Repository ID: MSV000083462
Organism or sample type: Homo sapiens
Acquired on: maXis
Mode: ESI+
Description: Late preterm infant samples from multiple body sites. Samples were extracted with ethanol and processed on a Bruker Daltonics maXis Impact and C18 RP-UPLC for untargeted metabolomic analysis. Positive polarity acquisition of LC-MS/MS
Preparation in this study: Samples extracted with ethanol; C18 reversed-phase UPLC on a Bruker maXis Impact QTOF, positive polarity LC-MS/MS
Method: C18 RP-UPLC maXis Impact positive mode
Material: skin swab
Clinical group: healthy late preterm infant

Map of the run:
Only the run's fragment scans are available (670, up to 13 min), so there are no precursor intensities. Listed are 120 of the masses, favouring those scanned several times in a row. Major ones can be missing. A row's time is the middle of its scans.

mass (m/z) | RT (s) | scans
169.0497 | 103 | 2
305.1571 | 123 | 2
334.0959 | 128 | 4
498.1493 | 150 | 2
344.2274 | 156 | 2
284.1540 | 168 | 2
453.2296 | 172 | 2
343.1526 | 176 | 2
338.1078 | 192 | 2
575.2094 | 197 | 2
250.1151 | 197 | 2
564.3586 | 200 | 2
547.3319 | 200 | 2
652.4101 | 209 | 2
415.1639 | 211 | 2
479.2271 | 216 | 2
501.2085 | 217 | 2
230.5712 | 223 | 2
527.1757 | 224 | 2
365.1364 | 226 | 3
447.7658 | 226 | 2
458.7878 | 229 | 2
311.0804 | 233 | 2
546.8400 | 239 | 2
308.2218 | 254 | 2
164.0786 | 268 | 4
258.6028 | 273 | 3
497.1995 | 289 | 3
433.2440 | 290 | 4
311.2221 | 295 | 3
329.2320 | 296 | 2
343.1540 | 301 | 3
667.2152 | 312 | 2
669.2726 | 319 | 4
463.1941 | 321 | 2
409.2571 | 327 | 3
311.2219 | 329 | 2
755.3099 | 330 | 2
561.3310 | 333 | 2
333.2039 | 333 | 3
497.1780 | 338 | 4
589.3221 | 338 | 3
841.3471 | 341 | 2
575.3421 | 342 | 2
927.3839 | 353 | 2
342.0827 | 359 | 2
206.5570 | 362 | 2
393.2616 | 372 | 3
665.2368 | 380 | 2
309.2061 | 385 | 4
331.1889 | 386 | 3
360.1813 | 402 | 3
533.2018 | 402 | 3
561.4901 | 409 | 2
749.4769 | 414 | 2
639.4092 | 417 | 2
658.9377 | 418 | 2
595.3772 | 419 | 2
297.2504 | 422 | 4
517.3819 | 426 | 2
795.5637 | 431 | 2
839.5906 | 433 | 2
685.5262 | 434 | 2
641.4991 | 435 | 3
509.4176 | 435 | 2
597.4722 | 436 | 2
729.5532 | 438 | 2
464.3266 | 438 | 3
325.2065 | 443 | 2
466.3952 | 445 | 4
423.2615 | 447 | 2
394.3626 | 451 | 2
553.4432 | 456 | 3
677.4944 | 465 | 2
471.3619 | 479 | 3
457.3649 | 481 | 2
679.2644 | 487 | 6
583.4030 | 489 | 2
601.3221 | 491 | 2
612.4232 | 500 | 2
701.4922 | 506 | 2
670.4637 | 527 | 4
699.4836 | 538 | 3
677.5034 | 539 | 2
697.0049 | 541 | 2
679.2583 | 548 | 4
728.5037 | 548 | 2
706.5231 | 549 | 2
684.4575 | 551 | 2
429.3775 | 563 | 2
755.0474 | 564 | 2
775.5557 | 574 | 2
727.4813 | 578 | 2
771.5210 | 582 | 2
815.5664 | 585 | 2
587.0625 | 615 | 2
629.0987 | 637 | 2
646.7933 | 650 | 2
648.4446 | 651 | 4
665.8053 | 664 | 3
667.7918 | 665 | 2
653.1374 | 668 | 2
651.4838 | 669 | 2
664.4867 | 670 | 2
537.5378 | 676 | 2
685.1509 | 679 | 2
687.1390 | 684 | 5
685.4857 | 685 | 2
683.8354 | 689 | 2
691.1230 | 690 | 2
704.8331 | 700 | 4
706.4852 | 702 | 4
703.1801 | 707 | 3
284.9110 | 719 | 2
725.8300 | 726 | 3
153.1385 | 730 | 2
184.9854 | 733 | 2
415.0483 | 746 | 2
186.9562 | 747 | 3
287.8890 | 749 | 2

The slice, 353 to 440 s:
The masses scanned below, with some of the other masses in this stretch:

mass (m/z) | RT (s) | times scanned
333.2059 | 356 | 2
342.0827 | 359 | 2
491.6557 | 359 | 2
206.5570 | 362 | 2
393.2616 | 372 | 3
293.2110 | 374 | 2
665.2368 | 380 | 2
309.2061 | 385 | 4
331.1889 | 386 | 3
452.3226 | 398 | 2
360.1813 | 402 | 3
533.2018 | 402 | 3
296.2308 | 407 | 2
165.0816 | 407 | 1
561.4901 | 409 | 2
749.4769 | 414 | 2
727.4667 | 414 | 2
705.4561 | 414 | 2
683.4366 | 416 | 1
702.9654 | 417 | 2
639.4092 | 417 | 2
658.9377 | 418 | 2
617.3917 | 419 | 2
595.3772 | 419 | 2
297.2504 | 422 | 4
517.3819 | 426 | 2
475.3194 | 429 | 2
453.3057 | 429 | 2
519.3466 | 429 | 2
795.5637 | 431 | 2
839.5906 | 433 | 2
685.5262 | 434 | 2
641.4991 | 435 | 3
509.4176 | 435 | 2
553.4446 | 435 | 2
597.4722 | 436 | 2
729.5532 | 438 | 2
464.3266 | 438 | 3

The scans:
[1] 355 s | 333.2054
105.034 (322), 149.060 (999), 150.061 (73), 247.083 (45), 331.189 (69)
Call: Composition C18H30NaO4+; not identified further. Another ion of the same compound would help confirm this.
Peak formulas, by exact mass:
149.060 = C9H9O2+
105.034 = C7H5O+

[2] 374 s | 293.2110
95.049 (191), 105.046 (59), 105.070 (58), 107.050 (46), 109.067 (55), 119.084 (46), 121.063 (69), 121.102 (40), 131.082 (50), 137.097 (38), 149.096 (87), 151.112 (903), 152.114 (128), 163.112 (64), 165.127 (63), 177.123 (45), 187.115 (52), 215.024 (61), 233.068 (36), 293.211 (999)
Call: Composition C18H29O3+; not identified further.
Peak formulas, by exact mass:
293.211 = C18H29O3+ precursor
165.127 = C11H17O+
163.112 = C11H15O+
151.112 = C10H15O+
149.096 = C10H13O+
137.097 = C9H13O+
121.102 = C9H13+
121.063 = C8H9O+
119.084 = C9H11+
109.067 = C7H9O+
107.050 = C7H7O+
105.070 = C8H9+
95.049 = C6H7O+
Chance of each structure for C18H28O3 [M+H]+:
FA 18:4+1O, CCC=CCC1C(=O)C=CC1CCCCCCCC(=O)O, p=0.07
12,13(S)-EOTrE, CCC=CCC1OC1=CC=CCCCCCCCC(=O)O, p=0.04
not listed, p=0.89

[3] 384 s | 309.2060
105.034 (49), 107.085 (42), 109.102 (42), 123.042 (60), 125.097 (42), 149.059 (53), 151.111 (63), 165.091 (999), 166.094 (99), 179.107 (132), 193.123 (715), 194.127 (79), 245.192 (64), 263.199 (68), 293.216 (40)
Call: Ion C18H29O4+, likely [M+H]+ of C18H28O4; structure open.
Peak formulas, by exact mass:
263.199 = C17H27O2+
245.192 = C17H25O+
193.123 = C12H17O2+
179.107 = C11H15O2+
165.091 = C10H13O2+
151.111 = C10H15O+
149.059 = C9H9O2+
125.097 = C8H13O+
109.102 = C8H13+
107.085 = C8H11+
105.034 = C7H5O+

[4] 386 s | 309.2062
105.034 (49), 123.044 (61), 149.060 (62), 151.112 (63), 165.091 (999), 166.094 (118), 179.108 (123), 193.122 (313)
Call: Composition C18H29O4+; not identified further.
Peak formulas, by exact mass:
193.122 = C12H17O2+
179.108 = C11H15O2+
165.091 = C10H13O2+
151.112 = C10H15O+
149.060 = C9H9O2+
123.044 = C7H7O2+
105.034 = C7H5O+

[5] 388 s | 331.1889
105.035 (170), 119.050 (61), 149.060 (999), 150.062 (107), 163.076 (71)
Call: Elutes with scan 3, and together they fit one molecule, C18H28O4, as [M+H]+ there and [M+Na]+ here. Tentatively 2-(2-heptoxyethoxy)ethyl benzoate, CCCCCCCOCCOCCOC(=O)c1ccccc1 (C18H28O4, [M+Na]+).
Peak formulas, by exact mass:
163.076 = C10H11O2+
149.060 = C9H9O2+
119.050 = C8H7O+
105.035 = C7H5O+
Chance of each structure for C18H28O4 [M+Na]+:
2-(2-heptoxyethoxy)ethyl benzoate, CCCCCCCOCCOCCOC(=O)c1ccccc1, p=0.58
not listed, p=0.42

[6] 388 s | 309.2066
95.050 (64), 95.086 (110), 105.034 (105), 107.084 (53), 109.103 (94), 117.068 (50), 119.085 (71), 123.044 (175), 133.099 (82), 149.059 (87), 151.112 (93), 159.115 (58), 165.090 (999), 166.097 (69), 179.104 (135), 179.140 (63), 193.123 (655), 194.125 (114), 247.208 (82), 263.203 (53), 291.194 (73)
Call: Appears at about the same time as scan 5, and the two masses fit one molecule, C18H28O4, as [M+Na]+ there and [M+H]+ here. The ion is then C18H29O4+.
Peak formulas, by exact mass:
291.194 = C18H27O3+
263.203 = C17H27O2+
247.208 = C17H27O+
193.123 = C12H17O2+
165.090 = C10H13O2+
151.112 = C10H15O+
149.059 = C9H9O2+
123.044 = C7H7O2+
119.085 = C9H11+
107.084 = C8H11+
105.034 = C7H5O+
95.086 = C7H11+
95.050 = C6H7O+

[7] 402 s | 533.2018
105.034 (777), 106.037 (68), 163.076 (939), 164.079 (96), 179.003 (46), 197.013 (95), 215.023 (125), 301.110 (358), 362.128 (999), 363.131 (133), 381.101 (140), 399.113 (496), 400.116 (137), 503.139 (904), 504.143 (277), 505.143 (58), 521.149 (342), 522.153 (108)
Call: Tentative composition C26H26FN8O4+. The call may need more than this one scan.
Chance of each structure for C26H25FN8O4 [M+H]+:
C#CCN(Cc1cc2c(=O)[nH]c(C)nc2cc1C)c1ccc(C(=O)NC(CCc2nn[nH]n2)C(=O)O)c(F)c1, p=0.50
not listed, p=0.50

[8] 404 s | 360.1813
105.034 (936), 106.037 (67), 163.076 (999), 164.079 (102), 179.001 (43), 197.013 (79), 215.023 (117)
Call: Tentatively Di(propylene glycol) dibenzoate, CC(COCC(C)OC(=O)c1ccccc1)OC(=O)c1ccccc1 (C20H22O5, [M+NH4]+).
Peak formulas, by exact mass:
163.076 = C10H11O2+
105.034 = C7H5O+
Chance of each structure for C20H22O5 [M+NH4]+:
Di(propylene glycol) dibenzoate, CC(COCC(C)OC(=O)c1ccccc1)OC(=O)c1ccccc1, p=0.62
2-(2-benzoyloxypropoxy)propyl benzoate, CC(COC(=O)c1ccccc1)OCC(C)OC(=O)c1ccccc1, p=0.14
2-(1-benzoyloxypropan-2-yloxy)propyl benzoate, CC(COC(=O)c1ccccc1)OC(C)COC(=O)c1ccccc1, p=0.06
3-(3-benzoyloxypropoxy)propyl benzoate, O=C(OCCCOCCCOC(=O)c1ccccc1)c1ccccc1, p=0.04
not listed, p=0.14

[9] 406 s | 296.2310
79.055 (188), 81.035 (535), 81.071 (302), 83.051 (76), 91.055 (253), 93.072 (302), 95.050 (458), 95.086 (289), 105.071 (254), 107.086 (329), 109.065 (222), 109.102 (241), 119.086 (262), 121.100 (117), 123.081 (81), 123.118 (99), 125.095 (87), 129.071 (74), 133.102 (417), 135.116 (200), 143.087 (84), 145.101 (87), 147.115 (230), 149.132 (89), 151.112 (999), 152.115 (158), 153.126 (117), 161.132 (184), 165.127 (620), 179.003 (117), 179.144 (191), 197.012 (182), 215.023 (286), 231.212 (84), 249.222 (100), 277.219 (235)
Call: A weak lead: FA 18:3;O, C18H30O3, [M+H]+. The selected precursor is its M+1 isotope peak.

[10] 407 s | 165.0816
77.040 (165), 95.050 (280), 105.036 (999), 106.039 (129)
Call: Tentative composition C10H11O2+. The selected precursor is its M+2 isotope peak.

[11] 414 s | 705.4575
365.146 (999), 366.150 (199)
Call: Formula only (level 4): C50H57FN2, [M+H]+.
Peak formulas, by exact mass:
365.146 = C25H18FN2+

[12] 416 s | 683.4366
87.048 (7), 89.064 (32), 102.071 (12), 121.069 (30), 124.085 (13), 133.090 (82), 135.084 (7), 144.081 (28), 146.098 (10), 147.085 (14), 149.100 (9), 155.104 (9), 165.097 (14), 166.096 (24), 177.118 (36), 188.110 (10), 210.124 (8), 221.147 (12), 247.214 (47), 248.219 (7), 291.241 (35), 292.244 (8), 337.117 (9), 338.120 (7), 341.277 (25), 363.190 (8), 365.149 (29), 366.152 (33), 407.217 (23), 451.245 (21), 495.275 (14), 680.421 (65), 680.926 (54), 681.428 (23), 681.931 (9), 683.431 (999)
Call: Tentative composition C35H64NaO11+. This scan alone may not settle the call.

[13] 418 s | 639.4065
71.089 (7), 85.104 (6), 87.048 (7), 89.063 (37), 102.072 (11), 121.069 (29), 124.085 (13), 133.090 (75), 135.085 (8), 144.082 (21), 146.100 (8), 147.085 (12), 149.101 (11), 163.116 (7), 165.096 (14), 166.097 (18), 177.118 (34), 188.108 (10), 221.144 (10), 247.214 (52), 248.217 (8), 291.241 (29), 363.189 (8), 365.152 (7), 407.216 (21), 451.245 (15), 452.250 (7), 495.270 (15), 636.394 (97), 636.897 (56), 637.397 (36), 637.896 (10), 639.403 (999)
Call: Tentative composition C33H60NaO10+. This scan alone may not settle the call.

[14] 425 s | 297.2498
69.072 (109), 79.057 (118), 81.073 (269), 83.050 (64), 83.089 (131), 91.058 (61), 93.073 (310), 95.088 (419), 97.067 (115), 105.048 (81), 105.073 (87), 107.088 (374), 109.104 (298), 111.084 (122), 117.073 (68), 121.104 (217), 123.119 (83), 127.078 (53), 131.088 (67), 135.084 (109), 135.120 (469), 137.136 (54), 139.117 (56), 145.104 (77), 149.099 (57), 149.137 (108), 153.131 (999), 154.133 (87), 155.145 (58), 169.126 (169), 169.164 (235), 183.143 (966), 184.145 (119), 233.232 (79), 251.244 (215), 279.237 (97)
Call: Precursor loses CH2O2 to 251.244. No confident formula. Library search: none.

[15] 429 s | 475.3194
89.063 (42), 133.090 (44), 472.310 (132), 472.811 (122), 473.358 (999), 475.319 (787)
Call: Tentative composition C27H43N2O5+. The call may need more than this one scan. Some main peaks are unassigned, so the spectrum may be mixed.

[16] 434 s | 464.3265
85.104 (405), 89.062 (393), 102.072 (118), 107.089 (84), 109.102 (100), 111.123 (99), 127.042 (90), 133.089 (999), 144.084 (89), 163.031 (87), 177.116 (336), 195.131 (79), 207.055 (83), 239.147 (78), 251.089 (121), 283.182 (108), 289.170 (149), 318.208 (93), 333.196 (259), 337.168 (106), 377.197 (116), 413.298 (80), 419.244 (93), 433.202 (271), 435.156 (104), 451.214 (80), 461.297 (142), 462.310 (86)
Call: Tentative composition C29H42N3O2+.
Peak formulas, by exact mass:
333.196 = C22H25N2O+
289.170 = C20H21N2+
283.182 = C18H23N2O+
251.089 = C20H11+
207.055 = C13H7N2O+
109.102 = C8H13+

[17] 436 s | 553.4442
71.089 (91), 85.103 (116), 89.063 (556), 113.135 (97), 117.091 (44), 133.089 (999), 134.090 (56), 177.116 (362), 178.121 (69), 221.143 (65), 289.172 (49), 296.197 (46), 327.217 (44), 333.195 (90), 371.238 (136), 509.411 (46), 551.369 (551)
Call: Tentative composition C28H61N2O8+. Another ion of the same compound would help confirm this.
Peak formulas, by exact mass:
371.238 = C15H35N2O8+
327.217 = C13H31N2O7+
117.091 = C6H13O2+

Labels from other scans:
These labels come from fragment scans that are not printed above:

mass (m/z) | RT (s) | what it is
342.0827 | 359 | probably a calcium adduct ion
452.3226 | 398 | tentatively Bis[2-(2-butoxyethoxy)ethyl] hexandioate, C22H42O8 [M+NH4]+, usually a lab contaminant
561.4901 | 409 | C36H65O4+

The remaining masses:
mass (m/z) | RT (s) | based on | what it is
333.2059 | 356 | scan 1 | probably C18H30NaO4+
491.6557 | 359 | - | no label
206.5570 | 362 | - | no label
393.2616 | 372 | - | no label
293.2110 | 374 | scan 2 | C18H29O3+
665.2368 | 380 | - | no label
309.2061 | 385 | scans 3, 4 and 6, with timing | probably [M+H]+ of the molecule that gives 331.1889 (tentatively 2-(2-heptoxyethoxy)ethyl benzoate), usually a lab contaminant
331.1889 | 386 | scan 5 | tentatively 2-(2-heptoxyethoxy)ethyl benzoate, C18H28O4 [M+Na]+, usually a lab contaminant
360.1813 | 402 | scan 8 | tentatively Di(propylene glycol) dibenzoate, C20H22O5 [M+NH4]+, usually a lab contaminant
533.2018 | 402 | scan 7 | tentatively C26H26FN8O4+
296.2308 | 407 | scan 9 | perhaps an isotope peak of C18H31O3+
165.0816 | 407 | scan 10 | perhaps an isotope peak of C10H11O2+
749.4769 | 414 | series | likely an ethoxylated polymer, one of a series 44.026 Da apart in neutral mass
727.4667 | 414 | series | likely an ethoxylated polymer, one of a series 44.026 Da apart in neutral mass
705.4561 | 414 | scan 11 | probably C50H57FN2 [M+H]+
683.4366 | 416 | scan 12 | tentatively C35H64NaO11+
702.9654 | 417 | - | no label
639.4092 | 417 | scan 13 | tentatively C33H60NaO10+
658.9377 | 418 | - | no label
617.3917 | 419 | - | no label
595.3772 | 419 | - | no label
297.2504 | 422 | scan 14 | no label
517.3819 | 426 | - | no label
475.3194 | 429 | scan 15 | tentatively C27H43N2O5+ (the spectrum may be mixed)
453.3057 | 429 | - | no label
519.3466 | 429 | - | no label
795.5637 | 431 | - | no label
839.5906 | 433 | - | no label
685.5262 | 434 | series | likely an ethoxylated polymer, one of a series 44.026 Da apart in neutral mass
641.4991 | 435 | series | likely an ethoxylated polymer, one of a series 44.026 Da apart in neutral mass
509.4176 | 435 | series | likely an ethoxylated polymer, one of a series 44.026 Da apart in neutral mass
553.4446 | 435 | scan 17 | tentatively C28H61N2O8+
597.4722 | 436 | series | likely an ethoxylated polymer, one of a series 44.026 Da apart in neutral mass
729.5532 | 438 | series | likely an ethoxylated polymer, one of a series 44.026 Da apart in neutral mass
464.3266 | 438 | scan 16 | tentatively C29H42N3O2+

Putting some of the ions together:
- At 386 s, 2 masses probably come from one molecule, tentatively 2-(2-heptoxyethoxy)ethyl benzoate (C18H28O4), usually a lab contaminant: 331.1889 [M+Na]+ and 309.2061 [M+H]+.